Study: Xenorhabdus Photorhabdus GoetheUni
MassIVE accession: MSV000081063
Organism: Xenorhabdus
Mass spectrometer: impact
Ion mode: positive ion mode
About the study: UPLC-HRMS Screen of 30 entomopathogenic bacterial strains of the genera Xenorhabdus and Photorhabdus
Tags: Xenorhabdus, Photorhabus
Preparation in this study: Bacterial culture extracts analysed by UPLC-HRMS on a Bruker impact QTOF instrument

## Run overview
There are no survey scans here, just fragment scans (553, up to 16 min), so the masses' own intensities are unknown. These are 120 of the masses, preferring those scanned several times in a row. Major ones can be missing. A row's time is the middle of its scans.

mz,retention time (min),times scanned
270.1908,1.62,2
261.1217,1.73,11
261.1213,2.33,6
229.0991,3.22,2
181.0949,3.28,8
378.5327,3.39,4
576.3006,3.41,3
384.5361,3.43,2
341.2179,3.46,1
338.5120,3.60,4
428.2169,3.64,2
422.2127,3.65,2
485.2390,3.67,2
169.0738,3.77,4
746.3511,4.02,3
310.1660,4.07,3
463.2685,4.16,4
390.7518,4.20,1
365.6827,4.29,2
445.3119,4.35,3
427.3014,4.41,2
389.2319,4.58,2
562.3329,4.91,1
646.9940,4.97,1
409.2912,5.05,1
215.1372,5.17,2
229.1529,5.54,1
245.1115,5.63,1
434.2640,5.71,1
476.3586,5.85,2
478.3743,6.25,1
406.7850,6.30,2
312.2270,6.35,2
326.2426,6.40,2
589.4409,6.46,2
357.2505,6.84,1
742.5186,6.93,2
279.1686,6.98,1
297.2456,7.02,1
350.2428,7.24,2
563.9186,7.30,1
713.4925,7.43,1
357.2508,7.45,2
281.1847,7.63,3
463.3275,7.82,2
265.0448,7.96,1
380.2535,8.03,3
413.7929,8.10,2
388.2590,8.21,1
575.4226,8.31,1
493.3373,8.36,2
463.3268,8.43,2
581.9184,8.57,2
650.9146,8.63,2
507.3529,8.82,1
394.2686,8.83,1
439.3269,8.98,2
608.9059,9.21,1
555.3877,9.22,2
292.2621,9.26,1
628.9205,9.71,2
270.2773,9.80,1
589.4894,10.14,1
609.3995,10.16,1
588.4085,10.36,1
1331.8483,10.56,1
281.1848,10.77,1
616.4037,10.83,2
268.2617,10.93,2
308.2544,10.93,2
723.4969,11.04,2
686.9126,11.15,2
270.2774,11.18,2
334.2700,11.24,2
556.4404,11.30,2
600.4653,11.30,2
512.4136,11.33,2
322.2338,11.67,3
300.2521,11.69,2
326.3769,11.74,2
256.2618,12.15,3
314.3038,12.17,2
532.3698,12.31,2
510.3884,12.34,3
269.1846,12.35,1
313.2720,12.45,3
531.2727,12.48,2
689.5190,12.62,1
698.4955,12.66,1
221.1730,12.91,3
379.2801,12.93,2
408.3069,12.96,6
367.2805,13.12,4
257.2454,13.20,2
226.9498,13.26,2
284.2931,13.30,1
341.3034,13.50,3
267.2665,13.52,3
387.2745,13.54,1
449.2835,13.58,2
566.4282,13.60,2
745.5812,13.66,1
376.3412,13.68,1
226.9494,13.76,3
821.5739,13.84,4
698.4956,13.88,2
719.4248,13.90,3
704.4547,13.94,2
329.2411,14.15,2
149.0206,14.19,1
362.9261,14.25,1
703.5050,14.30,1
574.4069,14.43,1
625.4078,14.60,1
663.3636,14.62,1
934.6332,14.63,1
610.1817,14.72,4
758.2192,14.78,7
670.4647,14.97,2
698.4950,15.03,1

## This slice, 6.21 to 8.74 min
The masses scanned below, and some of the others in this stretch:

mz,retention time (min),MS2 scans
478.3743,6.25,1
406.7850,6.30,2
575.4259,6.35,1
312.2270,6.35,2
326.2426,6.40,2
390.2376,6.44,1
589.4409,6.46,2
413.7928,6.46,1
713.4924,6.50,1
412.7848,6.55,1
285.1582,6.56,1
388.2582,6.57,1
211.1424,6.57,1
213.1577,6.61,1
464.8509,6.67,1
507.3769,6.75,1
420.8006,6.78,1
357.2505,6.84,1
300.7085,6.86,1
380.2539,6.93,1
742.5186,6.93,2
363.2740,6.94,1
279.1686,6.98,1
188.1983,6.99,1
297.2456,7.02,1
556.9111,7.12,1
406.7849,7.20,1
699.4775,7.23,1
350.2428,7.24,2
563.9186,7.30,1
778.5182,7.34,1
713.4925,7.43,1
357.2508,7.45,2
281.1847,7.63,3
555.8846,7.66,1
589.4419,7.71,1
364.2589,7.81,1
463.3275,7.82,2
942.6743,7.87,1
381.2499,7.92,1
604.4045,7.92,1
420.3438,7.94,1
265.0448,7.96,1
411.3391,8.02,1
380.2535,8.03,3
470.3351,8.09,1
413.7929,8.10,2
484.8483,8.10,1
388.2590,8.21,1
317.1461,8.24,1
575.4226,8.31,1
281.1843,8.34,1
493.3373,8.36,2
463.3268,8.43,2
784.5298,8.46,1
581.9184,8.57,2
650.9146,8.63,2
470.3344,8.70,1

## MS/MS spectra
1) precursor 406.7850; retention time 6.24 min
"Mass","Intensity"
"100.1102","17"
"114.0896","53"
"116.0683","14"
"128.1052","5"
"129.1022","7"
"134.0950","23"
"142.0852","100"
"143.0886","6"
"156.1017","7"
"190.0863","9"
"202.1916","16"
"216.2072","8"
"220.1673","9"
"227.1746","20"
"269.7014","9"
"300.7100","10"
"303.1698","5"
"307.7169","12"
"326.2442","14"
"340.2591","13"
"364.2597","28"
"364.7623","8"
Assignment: Fragments with one fitting formula: 116.0683 C5H10NO2+, 100.1102 C6H14N+. No formula scored well. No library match.

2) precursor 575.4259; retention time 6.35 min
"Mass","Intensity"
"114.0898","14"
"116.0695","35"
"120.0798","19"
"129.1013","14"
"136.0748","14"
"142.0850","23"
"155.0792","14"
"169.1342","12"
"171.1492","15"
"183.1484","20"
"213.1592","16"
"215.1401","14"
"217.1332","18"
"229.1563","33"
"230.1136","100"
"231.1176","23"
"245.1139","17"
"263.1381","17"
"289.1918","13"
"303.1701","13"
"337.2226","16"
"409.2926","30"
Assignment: Fragments with one fitting formula: 171.1492 C9H19N2O+, 116.0695 C5H10NO2+. No formula scored well. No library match.

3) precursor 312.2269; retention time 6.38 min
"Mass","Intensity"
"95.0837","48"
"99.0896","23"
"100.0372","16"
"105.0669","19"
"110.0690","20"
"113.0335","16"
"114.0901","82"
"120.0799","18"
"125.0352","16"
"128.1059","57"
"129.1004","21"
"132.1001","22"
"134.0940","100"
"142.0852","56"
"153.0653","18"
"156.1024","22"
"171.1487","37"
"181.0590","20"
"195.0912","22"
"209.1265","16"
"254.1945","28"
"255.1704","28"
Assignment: Fragments with one fitting formula: 99.0896 C5H11N2+. Ranked ion formulas (unconfirmed): C16H30N3O3+ 0.27. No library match.

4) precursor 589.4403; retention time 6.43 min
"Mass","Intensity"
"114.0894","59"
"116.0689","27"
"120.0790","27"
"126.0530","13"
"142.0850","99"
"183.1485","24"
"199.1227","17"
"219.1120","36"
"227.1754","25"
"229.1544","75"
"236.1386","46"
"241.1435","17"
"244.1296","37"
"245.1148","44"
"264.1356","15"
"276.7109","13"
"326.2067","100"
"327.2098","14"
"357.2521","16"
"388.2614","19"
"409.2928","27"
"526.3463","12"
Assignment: Fragments with one fitting formula: 116.0689 C5H10NO2+. No formula scored well. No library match.

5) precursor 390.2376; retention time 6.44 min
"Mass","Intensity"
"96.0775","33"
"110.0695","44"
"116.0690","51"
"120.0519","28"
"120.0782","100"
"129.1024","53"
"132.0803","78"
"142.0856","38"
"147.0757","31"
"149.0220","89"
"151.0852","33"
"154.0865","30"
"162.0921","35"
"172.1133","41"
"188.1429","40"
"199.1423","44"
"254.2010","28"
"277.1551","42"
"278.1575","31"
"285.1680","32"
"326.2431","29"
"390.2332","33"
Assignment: Tentative composition C21H32N3O4+. A better scan would help confirm this. (p = 0.76).
Assigned peaks: 390.2332 = precursor | 199.1423 = C10H19N2O2+ loss of C11H13NO2 | 188.1429 = C13H18N+ | 154.0865 = C8H12NO2+ | 151.0852 = C8H11N2O+ | 149.0220 = C8H5O3+ | 147.0757 = C5H11N2O3+ | 142.0856 = C7H12NO2+ | 132.0803 = C9H10N+ | 129.1024 = C6H13N2O+ | 120.0782 = C8H10N+ | 116.0690 = C5H10NO2+ | 110.0695 = C5H8N3+

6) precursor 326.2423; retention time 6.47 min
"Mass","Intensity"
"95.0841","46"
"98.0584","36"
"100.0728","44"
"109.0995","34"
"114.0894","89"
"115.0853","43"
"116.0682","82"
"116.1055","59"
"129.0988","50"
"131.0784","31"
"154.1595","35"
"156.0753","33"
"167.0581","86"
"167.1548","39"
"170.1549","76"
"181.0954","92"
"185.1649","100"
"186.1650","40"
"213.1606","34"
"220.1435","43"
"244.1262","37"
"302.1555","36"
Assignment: Fragments with one fitting formula: 131.0784 C5H11N2O2+, 116.0682 C5H10NO2+, 115.0853 C5H11N2O+. Ranked ion formulas (unconfirmed): C17H32N3O3+ 0.13. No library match.

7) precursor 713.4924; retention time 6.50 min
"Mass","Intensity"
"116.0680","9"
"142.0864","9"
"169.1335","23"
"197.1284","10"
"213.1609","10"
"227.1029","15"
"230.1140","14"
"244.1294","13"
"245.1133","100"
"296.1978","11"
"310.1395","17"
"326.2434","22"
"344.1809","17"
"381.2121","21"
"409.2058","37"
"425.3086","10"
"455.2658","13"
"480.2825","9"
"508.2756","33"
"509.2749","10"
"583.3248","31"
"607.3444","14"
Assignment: Fragments with one fitting formula: 142.0864 C7H12NO2+, 116.0680 C5H10NO2+. No formula scored well. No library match.

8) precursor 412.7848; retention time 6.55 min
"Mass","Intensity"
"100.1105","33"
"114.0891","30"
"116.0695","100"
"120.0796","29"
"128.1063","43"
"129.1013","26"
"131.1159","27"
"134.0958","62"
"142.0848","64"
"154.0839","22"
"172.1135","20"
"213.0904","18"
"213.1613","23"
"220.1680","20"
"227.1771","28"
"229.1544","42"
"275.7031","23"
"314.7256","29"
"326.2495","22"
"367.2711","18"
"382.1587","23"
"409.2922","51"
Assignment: Fragments with one fitting formula: 116.0695 C5H10NO2+, 100.1105 C6H14N+. No formula scored well. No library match.

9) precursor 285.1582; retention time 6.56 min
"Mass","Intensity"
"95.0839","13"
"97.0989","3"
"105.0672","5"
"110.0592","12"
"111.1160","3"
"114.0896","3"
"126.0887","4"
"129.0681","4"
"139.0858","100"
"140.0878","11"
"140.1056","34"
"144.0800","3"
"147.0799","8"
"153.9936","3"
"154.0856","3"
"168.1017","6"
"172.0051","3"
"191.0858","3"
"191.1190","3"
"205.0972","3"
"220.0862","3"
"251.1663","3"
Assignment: Ranked ion formulas (unconfirmed): C17H21N2O2+ 0.65. Top candidate: [M+H]+ of C17H20N2O2. Under C17H21N2O2+: peaks explained: 168.1017 C9H14NO2+, 147.0799 C10H11O+, 140.1056 C8H14NO+, 139.0858 C7H11N2O+, 129.0681 C10H9+, 110.0592 C6H8NO+, 105.0672 C8H9+, 95.0839 C7H11+. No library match.

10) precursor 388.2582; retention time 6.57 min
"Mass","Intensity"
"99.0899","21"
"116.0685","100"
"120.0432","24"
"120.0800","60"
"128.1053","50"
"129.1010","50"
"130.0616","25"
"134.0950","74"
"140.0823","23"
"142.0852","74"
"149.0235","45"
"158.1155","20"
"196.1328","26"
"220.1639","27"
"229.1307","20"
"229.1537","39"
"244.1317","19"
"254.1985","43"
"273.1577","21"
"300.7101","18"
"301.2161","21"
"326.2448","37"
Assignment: Fragments with one fitting formula: 116.0685 C5H10NO2+, 99.0899 C5H11N2+. Ranked ion formulas (unconfirmed): C22H34N3O3+ 0.21. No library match.

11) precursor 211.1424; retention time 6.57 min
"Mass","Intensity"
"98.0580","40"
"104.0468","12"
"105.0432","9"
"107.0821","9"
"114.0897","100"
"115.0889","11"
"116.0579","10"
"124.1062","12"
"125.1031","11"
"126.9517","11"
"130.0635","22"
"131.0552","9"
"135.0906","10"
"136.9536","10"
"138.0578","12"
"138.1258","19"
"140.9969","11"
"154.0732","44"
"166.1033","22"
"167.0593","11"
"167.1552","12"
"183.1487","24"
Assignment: Tentative composition C11H19N2O2+. (p = 0.68).
Possible structures for C11H18N2O2 [M+H]+ (probability): Cyclo(proline-leucine), CC(C)CC1NC(=O)C2CCCN2C1=O, p=10% | not listed, p=90%
Assigned peaks: 183.1487 = C10H19N2O+ loss of CO | 138.1258 = C9H16N+ loss of C2H3NO2 | 135.0906 = C8H11N2+ loss of C3H8O2 | 130.0635 = C9H8N+ | 114.0897 = C6H12NO+ loss of C5H7NO | 107.0821 = C3H11N2O2+ loss of C8H8 | 105.0432 = C6H5N2+ | 104.0468 = C7H6N+ | 98.0580 = C5H8NO+ loss of C6H11NO

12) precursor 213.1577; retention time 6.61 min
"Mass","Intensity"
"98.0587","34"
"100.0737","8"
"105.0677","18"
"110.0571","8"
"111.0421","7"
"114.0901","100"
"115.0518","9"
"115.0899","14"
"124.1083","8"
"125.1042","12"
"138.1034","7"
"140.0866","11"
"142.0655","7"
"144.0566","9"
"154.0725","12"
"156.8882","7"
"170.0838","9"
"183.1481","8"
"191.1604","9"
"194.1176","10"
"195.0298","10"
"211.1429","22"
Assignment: Ranked ion formulas (unconfirmed): C11H21N2O2+ 0.21. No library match.

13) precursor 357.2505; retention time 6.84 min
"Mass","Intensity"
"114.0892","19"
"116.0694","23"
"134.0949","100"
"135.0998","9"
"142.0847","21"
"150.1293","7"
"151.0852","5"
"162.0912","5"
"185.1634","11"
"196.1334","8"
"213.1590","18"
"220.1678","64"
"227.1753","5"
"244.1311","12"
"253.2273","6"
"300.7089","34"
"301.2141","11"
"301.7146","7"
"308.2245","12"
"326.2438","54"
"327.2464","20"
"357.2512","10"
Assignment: Fragments with one fitting formula: 116.0694 C5H10NO2+. Ranked ion formulas (unconfirmed): C22H33N2O2+ 0.26. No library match.

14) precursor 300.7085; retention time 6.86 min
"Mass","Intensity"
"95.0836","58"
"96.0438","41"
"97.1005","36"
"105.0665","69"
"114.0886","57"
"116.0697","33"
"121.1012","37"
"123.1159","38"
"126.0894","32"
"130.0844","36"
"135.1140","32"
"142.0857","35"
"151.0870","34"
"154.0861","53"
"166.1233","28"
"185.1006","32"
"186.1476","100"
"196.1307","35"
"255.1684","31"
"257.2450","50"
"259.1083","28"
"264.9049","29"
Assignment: Fragments with one fitting formula: 97.1005 C7H13+. No formula scored well. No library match.

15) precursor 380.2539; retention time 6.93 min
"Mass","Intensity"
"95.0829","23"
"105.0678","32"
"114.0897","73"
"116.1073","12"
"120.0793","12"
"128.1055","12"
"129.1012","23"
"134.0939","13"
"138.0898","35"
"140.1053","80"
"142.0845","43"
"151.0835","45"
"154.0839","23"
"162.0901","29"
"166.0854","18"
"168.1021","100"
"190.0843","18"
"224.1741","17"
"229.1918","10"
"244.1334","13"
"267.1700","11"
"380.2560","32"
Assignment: Ranked ion formulas (unconfirmed): C20H34N3O4+ 0.32; C18H39NO5P+ 0.08. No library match.

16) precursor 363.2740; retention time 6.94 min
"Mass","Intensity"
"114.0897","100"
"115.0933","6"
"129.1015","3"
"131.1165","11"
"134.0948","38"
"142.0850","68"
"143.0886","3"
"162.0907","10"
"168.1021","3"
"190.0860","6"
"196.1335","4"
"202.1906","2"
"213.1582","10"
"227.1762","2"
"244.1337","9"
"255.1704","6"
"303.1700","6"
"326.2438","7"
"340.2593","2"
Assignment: Ranked ion formulas (unconfirmed): C20H35N4O2+ 0.16. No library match.

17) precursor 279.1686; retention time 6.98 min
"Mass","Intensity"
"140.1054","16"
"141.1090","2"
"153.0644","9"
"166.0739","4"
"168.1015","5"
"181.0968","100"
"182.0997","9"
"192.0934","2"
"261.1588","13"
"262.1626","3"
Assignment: Formula only (level 4): ion C15H23N2O3+; adduct uncertain.
Assigned peaks: 261.1588 = C15H21N2O2+ loss of H2O | 181.0968 = C9H13N2O2+ loss of C6H10O | 168.1015 = C9H14NO2+ loss of C6H9NO | 153.0644 = C7H9N2O2+ loss of C8H14O | 140.1054 = C8H14NO+ loss of C7H9NO2

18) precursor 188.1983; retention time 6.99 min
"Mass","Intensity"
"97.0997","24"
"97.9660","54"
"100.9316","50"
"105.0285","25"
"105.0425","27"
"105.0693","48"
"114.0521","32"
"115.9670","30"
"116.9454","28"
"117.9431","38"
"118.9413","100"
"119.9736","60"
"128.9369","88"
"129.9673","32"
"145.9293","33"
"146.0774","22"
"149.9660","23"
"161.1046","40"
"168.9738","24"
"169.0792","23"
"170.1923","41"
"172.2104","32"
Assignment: No formula scored well. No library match.

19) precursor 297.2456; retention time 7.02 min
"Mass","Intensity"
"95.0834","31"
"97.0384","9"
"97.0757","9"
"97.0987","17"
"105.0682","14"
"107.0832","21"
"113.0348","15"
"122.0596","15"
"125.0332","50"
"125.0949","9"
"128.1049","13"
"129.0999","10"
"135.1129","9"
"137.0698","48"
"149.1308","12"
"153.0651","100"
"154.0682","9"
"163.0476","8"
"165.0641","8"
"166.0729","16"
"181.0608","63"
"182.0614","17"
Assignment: Fragments with one fitting formula: 97.0987 C7H13+, 97.0757 C5H9N2+. No formula scored well. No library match.

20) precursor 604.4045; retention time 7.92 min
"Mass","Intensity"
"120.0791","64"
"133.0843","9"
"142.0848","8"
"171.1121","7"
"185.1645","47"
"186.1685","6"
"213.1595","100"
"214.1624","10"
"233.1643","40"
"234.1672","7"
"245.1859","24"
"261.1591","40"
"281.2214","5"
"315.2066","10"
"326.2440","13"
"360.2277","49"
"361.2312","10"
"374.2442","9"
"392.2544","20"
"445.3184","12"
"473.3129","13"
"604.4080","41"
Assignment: Ion C32H54N5O6+, likely [M+H]+ of C32H53N5O6; structure open. (p = 0.99).
Assigned peaks: 604.4080 = precursor | 392.2544 = C21H34N3O4+ | 374.2442 = C21H32N3O3+ | 360.2277 = C20H30N3O3+ | 233.1643 = C14H21N2O+ | 185.1645 = C10H21N2O+ | 171.1121 = C8H15N2O2+ | 142.0848 = C7H12NO2+ | 120.0791 = C8H10N+

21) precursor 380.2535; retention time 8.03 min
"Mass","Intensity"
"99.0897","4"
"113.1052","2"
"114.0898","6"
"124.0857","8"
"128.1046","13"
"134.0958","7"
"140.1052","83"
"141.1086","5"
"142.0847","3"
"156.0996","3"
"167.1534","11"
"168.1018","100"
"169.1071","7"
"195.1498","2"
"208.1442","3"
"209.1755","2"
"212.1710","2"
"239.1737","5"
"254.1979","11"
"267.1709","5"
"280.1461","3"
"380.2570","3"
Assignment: Tentative composition C20H34N3O4+. (p = 0.58).
Assigned peaks: 267.1709 = C19H23O+ | 239.1737 = C13H23N2O2+ loss of C7H11NO2 | 168.1018 = C9H14NO2+ | 167.1534 = C10H19N2+ | 140.1052 = C8H14NO+ | 134.0958 = C9H12N+ | 128.1046 = C7H14NO+ | 124.0857 = C6H10N3+ | 114.0898 = C6H12NO+ | 99.0897 = C5H11N2+

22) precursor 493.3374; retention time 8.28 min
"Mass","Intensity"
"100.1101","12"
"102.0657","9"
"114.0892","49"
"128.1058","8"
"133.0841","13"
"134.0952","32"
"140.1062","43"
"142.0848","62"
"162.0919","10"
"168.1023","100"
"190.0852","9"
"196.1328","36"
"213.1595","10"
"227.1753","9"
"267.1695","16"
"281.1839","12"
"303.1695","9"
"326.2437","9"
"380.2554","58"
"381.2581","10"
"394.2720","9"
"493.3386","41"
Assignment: Fragments with one fitting formula: 100.1101 C6H14N+. No formula scored well. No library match.

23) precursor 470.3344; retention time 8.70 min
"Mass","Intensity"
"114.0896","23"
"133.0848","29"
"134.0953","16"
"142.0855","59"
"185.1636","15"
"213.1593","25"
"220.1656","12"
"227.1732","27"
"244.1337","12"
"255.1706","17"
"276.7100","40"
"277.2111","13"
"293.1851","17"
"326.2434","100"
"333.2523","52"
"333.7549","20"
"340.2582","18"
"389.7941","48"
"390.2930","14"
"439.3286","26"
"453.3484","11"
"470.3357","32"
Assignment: No formula scored well. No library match.

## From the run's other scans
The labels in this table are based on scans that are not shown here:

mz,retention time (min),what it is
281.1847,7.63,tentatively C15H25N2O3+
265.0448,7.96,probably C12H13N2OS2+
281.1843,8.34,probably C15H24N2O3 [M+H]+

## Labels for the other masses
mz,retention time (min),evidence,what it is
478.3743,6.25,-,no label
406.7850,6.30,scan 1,no label
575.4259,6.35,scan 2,no label
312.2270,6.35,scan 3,no label
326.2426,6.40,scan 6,no label
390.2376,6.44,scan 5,tentatively C21H32N3O4+
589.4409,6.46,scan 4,no label
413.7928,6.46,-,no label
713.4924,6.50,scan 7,no label
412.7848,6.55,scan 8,no label
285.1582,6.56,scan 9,no label
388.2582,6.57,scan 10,no label
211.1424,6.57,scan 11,tentatively C11H19N2O2+
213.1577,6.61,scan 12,no label
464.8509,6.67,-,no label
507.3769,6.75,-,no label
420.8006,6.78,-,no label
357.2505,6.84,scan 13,no label
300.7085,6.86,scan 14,no label
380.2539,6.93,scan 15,no label
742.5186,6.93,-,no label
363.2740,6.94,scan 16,no label
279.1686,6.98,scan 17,C15H23N2O3+
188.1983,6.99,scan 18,no label
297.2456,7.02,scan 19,no label
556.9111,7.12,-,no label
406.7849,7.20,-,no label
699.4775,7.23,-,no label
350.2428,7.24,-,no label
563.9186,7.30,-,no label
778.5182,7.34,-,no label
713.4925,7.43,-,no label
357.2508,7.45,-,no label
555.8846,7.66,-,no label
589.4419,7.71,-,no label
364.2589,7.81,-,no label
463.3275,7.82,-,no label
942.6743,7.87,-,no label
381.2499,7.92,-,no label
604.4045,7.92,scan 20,probably C32H53N5O6 [M+H]+
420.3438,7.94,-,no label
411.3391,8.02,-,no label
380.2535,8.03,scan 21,tentatively C20H34N3O4+
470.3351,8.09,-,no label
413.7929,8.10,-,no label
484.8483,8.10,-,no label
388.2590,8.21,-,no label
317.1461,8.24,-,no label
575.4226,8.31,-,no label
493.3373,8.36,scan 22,no label
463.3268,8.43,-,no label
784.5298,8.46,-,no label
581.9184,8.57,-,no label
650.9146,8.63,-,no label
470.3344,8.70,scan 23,no label